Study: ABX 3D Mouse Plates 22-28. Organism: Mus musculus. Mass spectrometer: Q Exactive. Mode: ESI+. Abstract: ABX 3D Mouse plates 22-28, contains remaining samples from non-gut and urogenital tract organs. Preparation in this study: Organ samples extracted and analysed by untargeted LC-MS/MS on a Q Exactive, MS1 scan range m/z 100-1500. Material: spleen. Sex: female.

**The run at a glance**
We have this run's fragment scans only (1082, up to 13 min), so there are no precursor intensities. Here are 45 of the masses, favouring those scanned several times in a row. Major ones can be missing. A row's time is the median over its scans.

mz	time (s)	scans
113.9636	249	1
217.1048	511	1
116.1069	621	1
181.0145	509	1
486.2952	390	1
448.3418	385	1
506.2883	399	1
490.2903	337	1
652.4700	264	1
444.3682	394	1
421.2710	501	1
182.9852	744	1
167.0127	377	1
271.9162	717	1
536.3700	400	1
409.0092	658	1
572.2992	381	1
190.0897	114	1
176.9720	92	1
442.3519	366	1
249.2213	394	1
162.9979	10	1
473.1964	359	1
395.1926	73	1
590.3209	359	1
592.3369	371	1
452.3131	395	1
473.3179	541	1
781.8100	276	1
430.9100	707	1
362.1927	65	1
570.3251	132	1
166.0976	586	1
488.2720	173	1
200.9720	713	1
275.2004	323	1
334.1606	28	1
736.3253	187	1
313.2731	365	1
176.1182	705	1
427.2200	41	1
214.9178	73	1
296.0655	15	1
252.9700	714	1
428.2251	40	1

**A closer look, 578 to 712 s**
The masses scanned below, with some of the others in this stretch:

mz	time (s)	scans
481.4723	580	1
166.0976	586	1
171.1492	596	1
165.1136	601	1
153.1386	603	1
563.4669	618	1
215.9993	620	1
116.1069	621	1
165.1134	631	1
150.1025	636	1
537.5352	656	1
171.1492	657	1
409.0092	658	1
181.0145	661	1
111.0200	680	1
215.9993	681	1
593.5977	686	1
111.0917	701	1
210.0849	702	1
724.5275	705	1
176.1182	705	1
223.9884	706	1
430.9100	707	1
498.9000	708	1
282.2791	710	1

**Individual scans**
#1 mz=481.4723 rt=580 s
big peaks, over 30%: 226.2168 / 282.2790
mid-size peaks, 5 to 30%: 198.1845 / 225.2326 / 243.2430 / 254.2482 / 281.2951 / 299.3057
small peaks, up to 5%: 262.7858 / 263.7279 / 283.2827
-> Ion C30H61N2O2+, likely [M+H]+ of C30H60N2O2; structure open.
Annotated peaks:
  m/z 198.1845 C12H24NO+
  m/z 225.2326 C14H29N2+
  m/z 226.2168 C14H28NO+
  m/z 243.2430 C14H31N2O+
  m/z 254.2482 C16H32NO+
  m/z 281.2951 C18H37N2+
  m/z 282.2790 C18H36NO+ (loss of C12H25NO)
  m/z 299.3057 C18H39N2O+ (loss of C12H22O)
Chance of each structure for C30H60N2O2 [M+H]+:
  CCCCCCCCCCCCCCCC(=O)NCCNC(=O)CCCCCCCCCCC (in silico) 18%
  other 82%

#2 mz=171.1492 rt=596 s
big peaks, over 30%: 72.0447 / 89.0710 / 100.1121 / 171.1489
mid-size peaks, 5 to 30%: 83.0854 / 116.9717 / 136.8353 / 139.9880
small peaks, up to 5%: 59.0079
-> Ion C9H19N2O+, likely [M+H]+ of C9H18N2O; structure open.
Annotated peaks:
  m/z 72.0447 C3H6NO+ (loss of C6H13N)
  m/z 83.0854 C6H11+ (loss of C3H8N2O)
  m/z 89.0710 C3H9N2O+ (loss of C6H10)
  m/z 100.1121 C6H14N+ (loss of C3H5NO)
  m/z 171.1489 precursor

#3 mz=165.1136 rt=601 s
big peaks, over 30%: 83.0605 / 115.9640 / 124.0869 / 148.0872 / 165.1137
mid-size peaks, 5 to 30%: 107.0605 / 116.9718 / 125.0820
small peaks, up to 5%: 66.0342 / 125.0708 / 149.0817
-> The ion is C8H13N4+.
Annotated peaks:
  m/z 66.0342 C4H4N+ (loss of C4H9N3)
  m/z 83.0605 C4H7N2+ (loss of C4H6N2)
  m/z 107.0605 C6H7N2+ (loss of C2H6N2)
  m/z 124.0869 C6H10N3+ (loss of C2H3N)
  m/z 125.0820 C5H9N4+ (loss of C3H4)
  m/z 148.0872 C8H10N3+ (loss of NH3)
  m/z 149.0817 C7H9N4+ (loss of CH4)
  m/z 165.1137 precursor

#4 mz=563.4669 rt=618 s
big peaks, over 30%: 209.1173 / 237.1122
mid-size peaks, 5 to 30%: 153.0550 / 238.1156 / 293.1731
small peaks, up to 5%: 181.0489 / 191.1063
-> The ion is C35H63O5+.
Annotated peaks:
  m/z 153.0550 C8H9O3+
  m/z 181.0489 C9H9O4+
  m/z 191.1063 C12H15O2+
  m/z 209.1173 C12H17O3+
  m/z 237.1122 C13H17O4+

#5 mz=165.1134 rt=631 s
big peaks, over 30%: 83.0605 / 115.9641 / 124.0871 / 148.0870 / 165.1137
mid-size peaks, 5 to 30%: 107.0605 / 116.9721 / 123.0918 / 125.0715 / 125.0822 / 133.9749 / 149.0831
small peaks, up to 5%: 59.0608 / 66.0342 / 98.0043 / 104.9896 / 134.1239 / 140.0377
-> The ion is C8H13N4+.
Annotated peaks:
  m/z 59.0608 C2H7N2+ (loss of C6H6N2)
  m/z 66.0342 C4H4N+ (loss of C4H9N3)
  m/z 83.0605 C4H7N2+ (loss of C4H6N2)
  m/z 107.0605 C6H7N2+ (loss of C2H6N2)
  m/z 123.0918 C7H11N2+ (loss of CH2N2)
  m/z 124.0871 C6H10N3+ (loss of C2H3N)
  m/z 125.0822 C5H9N4+ (loss of C3H4)
  m/z 148.0870 C8H10N3+ (loss of NH3)
  m/z 149.0831 C7H9N4+ (loss of CH4)
  m/z 165.1137 precursor

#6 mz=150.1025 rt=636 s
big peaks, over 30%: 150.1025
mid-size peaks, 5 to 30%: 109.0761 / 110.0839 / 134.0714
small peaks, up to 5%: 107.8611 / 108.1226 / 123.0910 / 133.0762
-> The ion is C8H12N3+.
Annotated peaks:
  m/z 109.0761 C6H9N2+ (loss of C2H3N)
  m/z 123.0910 C7H11N2+ (loss of HCN)
  m/z 133.0762 C8H9N2+ (loss of NH3)
  m/z 134.0714 C7H8N3+ (loss of CH4)
  m/z 150.1025 precursor

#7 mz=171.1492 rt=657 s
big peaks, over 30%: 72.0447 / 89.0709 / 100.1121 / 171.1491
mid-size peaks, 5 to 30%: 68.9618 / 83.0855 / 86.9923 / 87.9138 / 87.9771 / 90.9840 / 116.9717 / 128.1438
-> Ion C9H19N2O+, likely [M+H]+ of C9H18N2O; structure open.
Annotated peaks:
  m/z 72.0447 C3H6NO+ (loss of C6H13N)
  m/z 83.0855 C6H11+ (loss of C3H8N2O)
  m/z 89.0709 C3H9N2O+ (loss of C6H10)
  m/z 100.1121 C6H14N+ (loss of C3H5NO)
  m/z 128.1438 C8H18N+ (loss of HNCO)
  m/z 171.1491 precursor

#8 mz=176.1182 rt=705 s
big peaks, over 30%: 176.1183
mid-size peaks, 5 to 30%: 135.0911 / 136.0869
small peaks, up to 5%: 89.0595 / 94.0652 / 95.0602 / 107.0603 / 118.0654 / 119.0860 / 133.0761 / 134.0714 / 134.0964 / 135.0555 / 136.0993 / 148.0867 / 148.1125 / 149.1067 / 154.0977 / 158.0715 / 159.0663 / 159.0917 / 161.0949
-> The ion is C10H14N3+.
Annotated peaks:
  m/z 94.0652 C6H8N+ (loss of C4H6N2)
  m/z 95.0602 C5H7N2+ (loss of C5H7N)
  m/z 107.0603 C6H7N2+ (loss of C4H7N)
  m/z 118.0654 C8H8N+ (loss of C2H6N2)
  m/z 119.0860 C9H11+ (loss of CH3N3)
  m/z 133.0761 C8H9N2+ (loss of C2H5N)
  m/z 134.0714 C7H8N3+ (loss of C3H6)
  m/z 134.0964 C9H12N+ (loss of CH2N2)
  m/z 135.0911 C8H11N2+ (loss of C2H3N)
  m/z 136.0869 C7H10N3+ (loss of C3H4)
  m/z 136.0993 C8H12N2+•
  m/z 148.0867 C8H10N3+ (loss of C2H4)
  m/z 149.1067 C9H13N2+ (loss of HCN)
  m/z 159.0917 C10H11N2+ (loss of NH3)
  m/z 161.0949 C9H11N3+•
  m/z 176.1183 precursor

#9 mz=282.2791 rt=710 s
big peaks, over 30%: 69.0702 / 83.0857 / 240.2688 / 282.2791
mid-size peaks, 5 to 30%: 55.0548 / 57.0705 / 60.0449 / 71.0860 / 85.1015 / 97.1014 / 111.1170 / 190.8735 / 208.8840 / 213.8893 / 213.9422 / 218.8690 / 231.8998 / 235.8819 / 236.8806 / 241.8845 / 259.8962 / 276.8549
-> The ion is C18H36NO+.
Annotated peaks:
  m/z 55.0548 C4H7+
  m/z 57.0705 C4H9+
  m/z 60.0449 C2H6NO+
  m/z 69.0702 C5H9+
  m/z 71.0860 C5H11+
  m/z 83.0857 C6H11+ (loss of C12H25NO)
  m/z 85.1015 C6H13+ (loss of C12H23NO)
  m/z 97.1014 C7H13+ (loss of C11H23NO)
  m/z 111.1170 C8H15+ (loss of C10H21NO)
  m/z 240.2688 C16H34N+ (loss of C2H2O)
  m/z 282.2791 precursor
Chance of each structure:
  CCCCCCC=CCCCCCCCCNC(C)=O as [M+H]+ (in silico) 9%
  N-[(2S,3R)-3-hydroxyhexadecan-2-yl]acetamide, CCCCCCCCCCCCCC(O)C(C)NC(C)=O as [M+H-H2O]+ 3%
  other 88%

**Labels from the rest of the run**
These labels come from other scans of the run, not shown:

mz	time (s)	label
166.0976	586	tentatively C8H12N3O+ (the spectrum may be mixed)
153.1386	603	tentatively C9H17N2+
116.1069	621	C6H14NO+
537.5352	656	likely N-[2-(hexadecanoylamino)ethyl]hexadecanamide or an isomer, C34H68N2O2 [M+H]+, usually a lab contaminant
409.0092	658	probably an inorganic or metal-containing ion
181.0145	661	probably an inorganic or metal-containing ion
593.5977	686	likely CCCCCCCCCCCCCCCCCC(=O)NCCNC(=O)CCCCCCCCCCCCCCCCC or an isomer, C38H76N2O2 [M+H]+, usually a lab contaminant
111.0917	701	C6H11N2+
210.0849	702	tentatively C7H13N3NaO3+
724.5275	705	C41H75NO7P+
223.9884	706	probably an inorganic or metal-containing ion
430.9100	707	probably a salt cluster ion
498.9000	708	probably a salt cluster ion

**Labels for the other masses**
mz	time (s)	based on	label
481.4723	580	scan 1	probably C30H60N2O2 [M+H]+
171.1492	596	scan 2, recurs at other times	probably C9H18N2O [M+H]+ (perhaps background, or a peak's tail)
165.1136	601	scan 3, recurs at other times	C8H13N4+ (perhaps background, or a peak's tail)
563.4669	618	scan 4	C35H63O5+
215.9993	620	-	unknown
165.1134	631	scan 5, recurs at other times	C8H13N4+ (perhaps background, or a peak's tail)
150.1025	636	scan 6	C8H12N3+
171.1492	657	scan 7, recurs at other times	probably C9H18N2O [M+H]+ (perhaps background, or a peak's tail)
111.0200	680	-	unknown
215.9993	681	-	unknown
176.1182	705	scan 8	C10H14N3+
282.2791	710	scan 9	C18H36NO+